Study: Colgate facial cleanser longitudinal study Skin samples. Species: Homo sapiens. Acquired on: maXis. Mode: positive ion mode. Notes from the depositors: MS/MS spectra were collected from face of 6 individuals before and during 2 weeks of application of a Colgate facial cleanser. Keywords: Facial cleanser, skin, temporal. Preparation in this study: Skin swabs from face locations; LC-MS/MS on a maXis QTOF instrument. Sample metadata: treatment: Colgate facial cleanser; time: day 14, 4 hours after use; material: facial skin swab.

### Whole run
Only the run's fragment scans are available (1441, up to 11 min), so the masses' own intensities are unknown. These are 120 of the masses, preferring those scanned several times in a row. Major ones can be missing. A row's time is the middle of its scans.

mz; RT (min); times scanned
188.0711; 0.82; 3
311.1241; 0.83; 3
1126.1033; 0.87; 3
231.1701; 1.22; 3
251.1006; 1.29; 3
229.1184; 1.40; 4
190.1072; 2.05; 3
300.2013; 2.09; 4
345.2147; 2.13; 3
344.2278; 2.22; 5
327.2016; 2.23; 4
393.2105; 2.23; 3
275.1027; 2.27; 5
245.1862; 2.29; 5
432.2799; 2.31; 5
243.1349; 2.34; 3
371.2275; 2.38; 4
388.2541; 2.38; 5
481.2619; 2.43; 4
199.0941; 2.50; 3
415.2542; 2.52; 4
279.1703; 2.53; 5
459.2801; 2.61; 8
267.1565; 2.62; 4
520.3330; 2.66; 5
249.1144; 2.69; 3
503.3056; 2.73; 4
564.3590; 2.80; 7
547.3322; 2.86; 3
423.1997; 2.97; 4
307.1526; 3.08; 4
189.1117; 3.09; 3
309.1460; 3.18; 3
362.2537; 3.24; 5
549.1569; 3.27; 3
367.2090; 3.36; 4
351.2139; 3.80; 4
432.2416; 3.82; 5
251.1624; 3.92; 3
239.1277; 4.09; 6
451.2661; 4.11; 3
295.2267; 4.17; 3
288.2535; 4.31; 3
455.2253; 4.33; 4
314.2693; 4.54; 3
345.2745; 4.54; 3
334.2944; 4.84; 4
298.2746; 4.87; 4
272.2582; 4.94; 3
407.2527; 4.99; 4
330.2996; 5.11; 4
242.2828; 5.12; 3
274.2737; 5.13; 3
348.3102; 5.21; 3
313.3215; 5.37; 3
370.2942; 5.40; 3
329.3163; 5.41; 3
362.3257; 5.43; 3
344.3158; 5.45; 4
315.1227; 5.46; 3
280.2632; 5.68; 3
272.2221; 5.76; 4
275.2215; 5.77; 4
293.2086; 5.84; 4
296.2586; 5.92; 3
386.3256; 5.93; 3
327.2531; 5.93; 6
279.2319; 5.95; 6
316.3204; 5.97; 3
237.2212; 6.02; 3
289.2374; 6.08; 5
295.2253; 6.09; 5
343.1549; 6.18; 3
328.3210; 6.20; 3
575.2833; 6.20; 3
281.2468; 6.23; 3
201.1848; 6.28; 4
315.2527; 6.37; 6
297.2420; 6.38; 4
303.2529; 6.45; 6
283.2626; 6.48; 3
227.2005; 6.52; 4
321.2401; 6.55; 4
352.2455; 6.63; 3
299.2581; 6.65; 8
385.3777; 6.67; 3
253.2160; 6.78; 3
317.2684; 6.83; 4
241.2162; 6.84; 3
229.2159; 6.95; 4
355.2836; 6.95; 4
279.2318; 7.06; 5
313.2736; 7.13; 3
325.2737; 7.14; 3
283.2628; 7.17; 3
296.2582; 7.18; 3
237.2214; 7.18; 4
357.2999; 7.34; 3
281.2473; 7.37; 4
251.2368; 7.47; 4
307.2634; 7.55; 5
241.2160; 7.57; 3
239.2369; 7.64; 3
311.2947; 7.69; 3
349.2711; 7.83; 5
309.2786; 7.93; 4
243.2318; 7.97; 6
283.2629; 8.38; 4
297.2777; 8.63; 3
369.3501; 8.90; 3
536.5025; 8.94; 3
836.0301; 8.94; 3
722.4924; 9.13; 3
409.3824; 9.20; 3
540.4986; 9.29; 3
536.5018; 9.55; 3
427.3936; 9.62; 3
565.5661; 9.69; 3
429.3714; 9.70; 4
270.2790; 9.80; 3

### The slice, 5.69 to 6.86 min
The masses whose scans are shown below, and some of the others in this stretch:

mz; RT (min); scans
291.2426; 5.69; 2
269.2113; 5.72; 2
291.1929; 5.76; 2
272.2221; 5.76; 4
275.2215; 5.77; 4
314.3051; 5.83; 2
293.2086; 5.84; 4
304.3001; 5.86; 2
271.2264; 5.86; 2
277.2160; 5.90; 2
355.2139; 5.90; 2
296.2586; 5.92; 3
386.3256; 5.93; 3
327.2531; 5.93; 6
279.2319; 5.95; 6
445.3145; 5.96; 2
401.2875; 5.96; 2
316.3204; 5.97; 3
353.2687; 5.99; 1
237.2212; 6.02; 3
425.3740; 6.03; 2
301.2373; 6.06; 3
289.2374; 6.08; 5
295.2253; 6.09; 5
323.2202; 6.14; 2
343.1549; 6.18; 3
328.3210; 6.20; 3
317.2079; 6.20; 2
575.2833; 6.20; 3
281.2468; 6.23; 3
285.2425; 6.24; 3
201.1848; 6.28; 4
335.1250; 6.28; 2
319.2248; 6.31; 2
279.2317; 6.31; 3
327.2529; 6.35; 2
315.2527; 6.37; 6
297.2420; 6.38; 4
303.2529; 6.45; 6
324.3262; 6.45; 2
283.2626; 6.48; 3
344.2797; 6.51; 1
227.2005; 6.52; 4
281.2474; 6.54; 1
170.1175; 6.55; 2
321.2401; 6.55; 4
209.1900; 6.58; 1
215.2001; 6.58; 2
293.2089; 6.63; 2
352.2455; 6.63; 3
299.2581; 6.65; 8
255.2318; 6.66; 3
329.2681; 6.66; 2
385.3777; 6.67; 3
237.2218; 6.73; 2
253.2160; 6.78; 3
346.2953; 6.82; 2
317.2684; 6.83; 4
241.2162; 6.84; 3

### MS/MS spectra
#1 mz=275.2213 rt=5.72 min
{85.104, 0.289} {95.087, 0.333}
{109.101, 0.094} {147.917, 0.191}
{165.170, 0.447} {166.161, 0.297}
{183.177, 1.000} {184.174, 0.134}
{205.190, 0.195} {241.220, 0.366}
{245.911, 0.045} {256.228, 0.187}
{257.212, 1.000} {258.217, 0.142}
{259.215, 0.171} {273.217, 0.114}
Mass differences fit H2O to 257.212. Composition C15H31O4+; not identified further. A better scan would help confirm this. Some main peaks are unassigned, so the spectrum may be mixed.

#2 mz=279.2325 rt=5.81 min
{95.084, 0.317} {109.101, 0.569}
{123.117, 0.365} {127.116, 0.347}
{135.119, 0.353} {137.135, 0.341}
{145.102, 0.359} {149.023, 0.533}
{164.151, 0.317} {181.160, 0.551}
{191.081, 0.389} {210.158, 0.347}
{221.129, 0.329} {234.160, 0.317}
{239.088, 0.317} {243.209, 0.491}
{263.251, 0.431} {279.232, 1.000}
Fragment formulas: 243.209 C18H27+, 181.160 C12H21O+, 123.117 C9H15+, 109.101 C8H13+. Ion formula probably C18H31O2+.

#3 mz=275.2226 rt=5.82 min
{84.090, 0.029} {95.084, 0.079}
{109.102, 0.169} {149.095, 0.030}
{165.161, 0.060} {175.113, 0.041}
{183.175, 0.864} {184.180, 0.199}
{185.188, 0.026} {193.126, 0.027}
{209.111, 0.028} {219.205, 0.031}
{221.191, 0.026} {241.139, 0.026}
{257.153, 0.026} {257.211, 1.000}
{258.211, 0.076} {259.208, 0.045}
Fragment formulas: 257.211 C15H29O3+, 183.175 C12H23O+, 109.102 C8H13+, 95.084 C7H11+. Lipid MG 12:0 (C15H30O4, [M+H]+); chains and positions are not fixed. Confidence 0.90.

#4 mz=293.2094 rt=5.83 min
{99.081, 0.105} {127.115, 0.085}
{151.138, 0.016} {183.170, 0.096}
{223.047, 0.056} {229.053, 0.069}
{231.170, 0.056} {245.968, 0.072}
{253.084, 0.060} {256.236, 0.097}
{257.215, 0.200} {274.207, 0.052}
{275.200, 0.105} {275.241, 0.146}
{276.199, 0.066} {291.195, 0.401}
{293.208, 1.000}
Mass differences fit H2O to 275.200. Composition C18H29O3+; not identified further. A better scan would help confirm this.

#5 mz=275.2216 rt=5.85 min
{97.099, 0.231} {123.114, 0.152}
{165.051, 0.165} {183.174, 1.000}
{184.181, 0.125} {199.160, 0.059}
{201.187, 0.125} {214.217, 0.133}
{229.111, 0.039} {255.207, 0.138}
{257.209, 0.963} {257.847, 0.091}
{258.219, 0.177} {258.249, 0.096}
Tentatively the lipid MG 12:0 (C15H30O4, [M+H]+). A better scan would help confirm this. Confidence 0.53.

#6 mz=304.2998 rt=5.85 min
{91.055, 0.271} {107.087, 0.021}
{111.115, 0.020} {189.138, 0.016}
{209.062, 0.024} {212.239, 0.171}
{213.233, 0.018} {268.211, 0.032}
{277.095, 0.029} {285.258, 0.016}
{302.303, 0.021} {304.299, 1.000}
Likely Benzododecinium, CCCCCCCCCCCC[N+](C)(C)Cc1ccccc1 or a close isomer (C21H38N, [M]+). Confidence 0.90. Class: Benzene and substituted derivatives. A better scan would help confirm this.

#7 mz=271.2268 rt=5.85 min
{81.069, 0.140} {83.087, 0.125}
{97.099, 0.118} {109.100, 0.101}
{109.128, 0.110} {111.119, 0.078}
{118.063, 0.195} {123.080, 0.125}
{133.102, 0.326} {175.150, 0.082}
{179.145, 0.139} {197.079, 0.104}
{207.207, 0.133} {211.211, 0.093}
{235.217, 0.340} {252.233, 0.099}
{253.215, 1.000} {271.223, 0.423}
Mass differences fit H2O to 253.215. Fragments: 253.215 C16H29O2+, 133.102 C10H13+, 81.069 C6H9+. Likely formula C16H30O3 ([M+H]+, ion C16H31O3+). Confidence 0.75.
Structure candidates for C16H30O3 [M+H]+, most likely first: 0.05 3-dodecyl-5-hydroxyoxolan-2-one, CCCCCCCCCCCCC1CC(O)OC1=O; 0.04 8-Oxohexadecanoic acid, CCCCCCCCC(=O)CCCCCCC(=O)O; 0.03 3-oxopalmitic acid, CCCCCCCCCCCCCC(=O)CC(=O)O; 0.88 something else

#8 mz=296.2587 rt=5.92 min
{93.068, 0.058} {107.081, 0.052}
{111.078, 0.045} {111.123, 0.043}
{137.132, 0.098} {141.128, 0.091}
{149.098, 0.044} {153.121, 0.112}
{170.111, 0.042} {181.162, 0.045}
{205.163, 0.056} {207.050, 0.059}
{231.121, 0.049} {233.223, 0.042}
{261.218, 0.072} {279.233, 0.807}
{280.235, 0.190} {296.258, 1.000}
Composition C18H34NO2+; not identified further. Confidence 0.93.

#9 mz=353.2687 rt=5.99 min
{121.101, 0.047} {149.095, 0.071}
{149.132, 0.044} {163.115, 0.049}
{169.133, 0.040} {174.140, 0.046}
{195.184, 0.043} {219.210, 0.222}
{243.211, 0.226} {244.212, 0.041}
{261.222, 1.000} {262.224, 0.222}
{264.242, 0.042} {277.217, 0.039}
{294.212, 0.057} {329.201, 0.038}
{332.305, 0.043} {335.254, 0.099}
Assigned product ions: 261.222 C18H29O+, 243.211 C18H27+, 219.210 C16H27+, 149.132 C11H17+, 149.095 C10H13O+, 121.101 C9H13+. Likely formula C21H36O4 ([M+H]+, ion C21H37O4+). Confidence 0.90.

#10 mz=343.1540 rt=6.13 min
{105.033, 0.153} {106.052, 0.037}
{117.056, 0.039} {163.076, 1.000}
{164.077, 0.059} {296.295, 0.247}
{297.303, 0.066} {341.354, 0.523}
Assigned ions: 163.076 C10H11O2+, 105.033 C7H5O+. Di(propylene glycol) dibenzoate, CC(COCC(C)OC(=O)c1ccccc1)OC(=O)c1ccccc1 or a close isomer (C20H22O5, [M+H]+). Confidence 0.90. Class: Benzene and substituted derivatives.
Structure candidates for C20H22O5 [M+H]+, most likely first: 0.43 Di(propylene glycol) dibenzoate, CC(COCC(C)OC(=O)c1ccccc1)OC(=O)c1ccccc1; 0.17 2-(2-benzoyloxypropoxy)propyl benzoate, CC(COC(=O)c1ccccc1)OCC(C)OC(=O)c1ccccc1; 0.10 2-(1-benzoyloxypropan-2-yloxy)propyl benzoate, CC(COC(=O)c1ccccc1)OC(C)COC(=O)c1ccccc1; 0.07 3-(3-benzoyloxypropoxy)propyl benzoate, O=C(OCCCOCCCOC(=O)c1ccccc1)c1ccccc1; 0.23 something else

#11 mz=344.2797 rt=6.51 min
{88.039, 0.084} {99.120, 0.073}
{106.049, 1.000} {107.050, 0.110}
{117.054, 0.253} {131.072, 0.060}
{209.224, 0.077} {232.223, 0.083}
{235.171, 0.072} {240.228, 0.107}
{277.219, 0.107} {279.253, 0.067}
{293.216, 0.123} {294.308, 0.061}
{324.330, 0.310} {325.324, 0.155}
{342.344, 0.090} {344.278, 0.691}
Fragment formulas: 117.054 C5H9O3+, 106.049 C3H8NO3+, 88.039 C3H6NO2+. Composition C19H38NO4+; not identified further. Confidence 0.99.

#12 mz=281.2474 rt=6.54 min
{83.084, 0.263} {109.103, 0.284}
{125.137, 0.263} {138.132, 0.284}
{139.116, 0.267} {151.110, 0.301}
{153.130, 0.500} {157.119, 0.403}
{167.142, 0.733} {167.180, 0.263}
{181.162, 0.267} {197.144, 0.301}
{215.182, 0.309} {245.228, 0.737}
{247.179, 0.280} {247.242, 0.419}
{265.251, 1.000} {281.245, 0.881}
Mass differences fit 2 H2O to 245.228. Fragment formulas: 245.228 C18H29+, 167.180 C12H23+, 167.142 C11H19O+. Composition C18H33O2+; not identified further.

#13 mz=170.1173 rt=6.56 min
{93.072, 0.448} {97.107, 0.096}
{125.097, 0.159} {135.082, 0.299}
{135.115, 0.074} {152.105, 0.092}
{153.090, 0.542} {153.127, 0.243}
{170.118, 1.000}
Mass differences fit NH3 to 153.090, CH3NO to 125.097. Assigned product ions: 153.090 C9H13O2+, 125.097 C8H13O+. Composition C9H16NO2+; not identified further.

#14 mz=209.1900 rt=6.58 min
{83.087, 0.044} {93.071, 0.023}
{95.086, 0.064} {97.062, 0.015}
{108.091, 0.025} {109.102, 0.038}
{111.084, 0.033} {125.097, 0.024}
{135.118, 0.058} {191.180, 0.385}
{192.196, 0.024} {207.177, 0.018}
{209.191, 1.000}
Fragment formulas: 191.180 C14H23+, 95.086 C7H11+. Composition C14H25O+; not identified further. Confidence 1.00.

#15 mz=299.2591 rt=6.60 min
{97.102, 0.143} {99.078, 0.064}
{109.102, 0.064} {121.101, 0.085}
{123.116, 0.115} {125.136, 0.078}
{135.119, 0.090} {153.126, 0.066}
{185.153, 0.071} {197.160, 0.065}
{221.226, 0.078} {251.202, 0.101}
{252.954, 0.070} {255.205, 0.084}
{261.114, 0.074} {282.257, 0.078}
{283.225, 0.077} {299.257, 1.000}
Ion formula probably C18H35O3+.

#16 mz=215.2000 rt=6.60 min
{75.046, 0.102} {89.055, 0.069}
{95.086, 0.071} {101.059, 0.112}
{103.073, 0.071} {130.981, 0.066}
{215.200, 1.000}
Fragment formulas: 101.059 C5H9O2+, 95.086 C7H11+. Likely formula C13H26O2 ([M+H]+, ion C13H27O2+).

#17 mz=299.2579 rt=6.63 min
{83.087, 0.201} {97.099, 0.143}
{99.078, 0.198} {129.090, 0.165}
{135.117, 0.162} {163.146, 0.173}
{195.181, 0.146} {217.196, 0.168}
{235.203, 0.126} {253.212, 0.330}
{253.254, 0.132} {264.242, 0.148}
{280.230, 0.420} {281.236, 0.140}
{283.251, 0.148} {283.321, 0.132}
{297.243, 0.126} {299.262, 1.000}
Mass differences fit CH2O2 to 253.254.

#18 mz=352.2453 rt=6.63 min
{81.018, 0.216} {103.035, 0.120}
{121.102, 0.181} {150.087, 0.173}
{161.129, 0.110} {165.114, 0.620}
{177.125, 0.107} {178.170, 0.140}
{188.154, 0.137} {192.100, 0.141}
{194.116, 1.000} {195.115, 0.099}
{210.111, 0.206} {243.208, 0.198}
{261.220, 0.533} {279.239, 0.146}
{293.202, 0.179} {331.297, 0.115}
Candidate ion formulas, none certain: C20H34NO4+, score 0.19.

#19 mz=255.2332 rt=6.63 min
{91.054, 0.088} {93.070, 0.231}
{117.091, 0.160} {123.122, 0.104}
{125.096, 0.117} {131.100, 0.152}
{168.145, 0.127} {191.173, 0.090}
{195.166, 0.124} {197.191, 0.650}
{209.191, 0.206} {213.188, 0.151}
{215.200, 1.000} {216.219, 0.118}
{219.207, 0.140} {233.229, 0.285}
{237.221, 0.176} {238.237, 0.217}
Mass differences fit C3H6 to 213.188, C2H6O to 209.191. Composition C16H31O2+; not identified further. A better scan would help confirm this.

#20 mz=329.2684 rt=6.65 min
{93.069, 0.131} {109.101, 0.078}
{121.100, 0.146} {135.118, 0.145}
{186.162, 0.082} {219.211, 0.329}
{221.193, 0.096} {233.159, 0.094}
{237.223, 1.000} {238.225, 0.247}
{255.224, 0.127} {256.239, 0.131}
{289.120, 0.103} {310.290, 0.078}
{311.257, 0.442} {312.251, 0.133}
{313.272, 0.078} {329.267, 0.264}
Mass differences fit H2O to 311.257. Peaks explained: 311.257 C19H35O3+, 237.223 C16H29O+. Probably MG 16:1, C19H36O4, as [M+H]+. Confidence 0.75.

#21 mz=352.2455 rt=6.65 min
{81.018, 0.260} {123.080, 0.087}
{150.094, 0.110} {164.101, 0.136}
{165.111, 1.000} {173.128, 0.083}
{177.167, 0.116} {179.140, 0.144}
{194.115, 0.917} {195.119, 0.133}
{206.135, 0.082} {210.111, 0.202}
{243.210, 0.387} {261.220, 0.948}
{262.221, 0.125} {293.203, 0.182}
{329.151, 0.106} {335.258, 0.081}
Candidate ion formulas, none certain: C18H35NNaO4+, score 0.09.

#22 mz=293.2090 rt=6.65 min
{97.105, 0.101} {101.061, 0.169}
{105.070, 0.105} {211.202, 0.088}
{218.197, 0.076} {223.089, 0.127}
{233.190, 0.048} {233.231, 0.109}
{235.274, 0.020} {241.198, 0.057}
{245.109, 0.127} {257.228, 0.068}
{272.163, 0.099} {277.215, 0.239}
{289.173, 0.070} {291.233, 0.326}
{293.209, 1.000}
Composition C16H30NaO3+; not identified further. This ion alone may not settle the call.

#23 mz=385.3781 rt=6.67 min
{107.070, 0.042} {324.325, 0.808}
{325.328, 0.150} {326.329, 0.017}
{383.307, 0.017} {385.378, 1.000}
Likely formula C23H48N2O2 ([M+H]+, ion C23H49N2O2+). Confidence 0.72.
Structure candidates for C23H48N2O2 [M+H]+, most likely first: 0.49 N,N-dimethyl-3-(octadecanoylamino)propan-1-amine oxide, CCCCCCCCCCCCCCCCCC(=O)NCCC[N+](C)(C)[O-]; 0.51 something else

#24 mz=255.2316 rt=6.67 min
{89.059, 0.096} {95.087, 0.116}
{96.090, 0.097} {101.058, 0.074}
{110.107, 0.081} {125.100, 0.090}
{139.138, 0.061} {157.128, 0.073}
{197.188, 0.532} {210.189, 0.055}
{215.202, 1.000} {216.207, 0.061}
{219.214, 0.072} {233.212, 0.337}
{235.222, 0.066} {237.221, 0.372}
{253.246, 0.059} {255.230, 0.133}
Mass differences fit H2O to 237.221. Likely formula C16H30O2 ([M+H]+, ion C16H31O2+). A better scan would help confirm this. Confidence 0.83.

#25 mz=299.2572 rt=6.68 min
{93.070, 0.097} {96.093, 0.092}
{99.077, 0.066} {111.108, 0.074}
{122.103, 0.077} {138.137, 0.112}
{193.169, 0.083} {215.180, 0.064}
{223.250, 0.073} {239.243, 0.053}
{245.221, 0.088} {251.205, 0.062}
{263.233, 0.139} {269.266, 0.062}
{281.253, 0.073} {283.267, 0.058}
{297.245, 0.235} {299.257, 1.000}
Assigned product ions: 215.180 C16H23+, 93.070 C7H9+. Likely formula C18H34O3 ([M+H]+, ion C18H35O3+).

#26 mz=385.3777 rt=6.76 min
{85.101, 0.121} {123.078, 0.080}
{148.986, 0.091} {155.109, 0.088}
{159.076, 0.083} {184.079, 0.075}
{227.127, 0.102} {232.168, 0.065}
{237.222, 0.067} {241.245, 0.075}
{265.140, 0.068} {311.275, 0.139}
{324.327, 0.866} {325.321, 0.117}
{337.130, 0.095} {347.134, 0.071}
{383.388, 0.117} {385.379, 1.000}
Ion formula probably C23H49N2O2+. A better scan would help confirm this. Confidence 0.70.
Structure candidates for C23H48N2O2 [M+H]+, most likely first: 0.31 N,N-dimethyl-3-(octadecanoylamino)propan-1-amine oxide, CCCCCCCCCCCCCCCCCC(=O)NCCC[N+](C)(C)[O-]; 0.69 something else

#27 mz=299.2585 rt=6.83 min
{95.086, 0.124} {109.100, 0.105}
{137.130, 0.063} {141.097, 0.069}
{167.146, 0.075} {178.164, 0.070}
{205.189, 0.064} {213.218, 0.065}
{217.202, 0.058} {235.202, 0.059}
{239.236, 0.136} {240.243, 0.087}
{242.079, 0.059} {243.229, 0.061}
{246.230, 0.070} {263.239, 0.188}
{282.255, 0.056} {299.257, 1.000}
Ion formula probably C18H35O3+. Possibly formed in the source.

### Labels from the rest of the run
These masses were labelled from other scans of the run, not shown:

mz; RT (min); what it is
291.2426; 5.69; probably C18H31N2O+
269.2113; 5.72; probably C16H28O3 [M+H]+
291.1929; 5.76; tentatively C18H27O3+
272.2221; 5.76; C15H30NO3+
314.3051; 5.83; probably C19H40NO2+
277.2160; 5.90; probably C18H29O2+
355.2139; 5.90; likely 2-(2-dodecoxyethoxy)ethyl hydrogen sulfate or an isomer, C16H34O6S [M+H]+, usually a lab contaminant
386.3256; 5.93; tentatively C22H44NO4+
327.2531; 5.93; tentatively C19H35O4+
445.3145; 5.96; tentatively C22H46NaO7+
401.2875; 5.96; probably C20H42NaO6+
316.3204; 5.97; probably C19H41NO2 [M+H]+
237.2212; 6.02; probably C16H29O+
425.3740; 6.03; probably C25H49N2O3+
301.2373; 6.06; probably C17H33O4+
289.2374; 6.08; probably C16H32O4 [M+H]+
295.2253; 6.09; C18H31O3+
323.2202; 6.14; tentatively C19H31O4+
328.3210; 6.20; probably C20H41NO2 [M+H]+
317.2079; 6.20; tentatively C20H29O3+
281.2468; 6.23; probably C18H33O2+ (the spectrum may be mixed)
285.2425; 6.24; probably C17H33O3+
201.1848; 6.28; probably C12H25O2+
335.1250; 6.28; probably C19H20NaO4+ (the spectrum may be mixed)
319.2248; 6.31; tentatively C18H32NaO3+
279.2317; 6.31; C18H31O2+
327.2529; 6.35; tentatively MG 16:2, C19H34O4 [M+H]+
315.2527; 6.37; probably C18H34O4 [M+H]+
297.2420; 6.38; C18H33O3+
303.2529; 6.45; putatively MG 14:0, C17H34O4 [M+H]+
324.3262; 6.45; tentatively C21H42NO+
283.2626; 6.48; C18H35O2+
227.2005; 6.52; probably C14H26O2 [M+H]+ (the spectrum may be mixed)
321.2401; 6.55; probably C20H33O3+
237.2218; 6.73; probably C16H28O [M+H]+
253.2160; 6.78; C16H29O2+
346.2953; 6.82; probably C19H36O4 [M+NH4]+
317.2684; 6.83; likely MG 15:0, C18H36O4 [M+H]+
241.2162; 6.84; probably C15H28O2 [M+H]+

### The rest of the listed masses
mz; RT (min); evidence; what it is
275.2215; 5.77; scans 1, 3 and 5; MG 12:0, C15H30O4 [M+H]+
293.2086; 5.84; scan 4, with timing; probably C18H29O3+, though it may just be [M+Na]+ of the molecule that gives 271.2264 (C16H30O3)
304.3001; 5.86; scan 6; likely Benzododecinium or an isomer, C21H38N [M]+, usually a lab contaminant
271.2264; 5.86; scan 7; probably C16H30O3 [M+H]+
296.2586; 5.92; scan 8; C18H34NO2+
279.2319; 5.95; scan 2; tentatively C18H31O2+
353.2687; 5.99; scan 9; probably C21H36O4 [M+H]+
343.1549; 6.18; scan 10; Di(propylene glycol) dibenzoate or an isomer, C20H22O5 [M+H]+, usually a lab contaminant
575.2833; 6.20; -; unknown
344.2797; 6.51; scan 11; C19H38NO4+
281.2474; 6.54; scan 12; probably C18H33O2+
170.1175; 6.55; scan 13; probably C9H16NO2+
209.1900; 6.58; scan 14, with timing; probably [M+H-H2O]+ of the molecule that gives 227.2005 (C14H26O2)
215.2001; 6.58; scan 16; probably C13H26O2 [M+H]+
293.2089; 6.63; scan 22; probably C16H30NaO3+
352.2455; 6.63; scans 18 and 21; unknown
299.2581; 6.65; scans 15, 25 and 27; probably C18H34O3 [M+H]+
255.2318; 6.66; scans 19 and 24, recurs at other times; probably C16H30O2 [M+H]+ (perhaps background, or a peak's tail)
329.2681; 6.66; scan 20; likely MG 16:1, C19H36O4 [M+H]+
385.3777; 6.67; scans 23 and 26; probably C23H48N2O2 [M+H]+

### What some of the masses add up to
- At 6.52 min, 2 masses probably come from one molecule, C14H26O2: 227.2005 [M+H]+ and 209.1900 [M+H-H2O]+.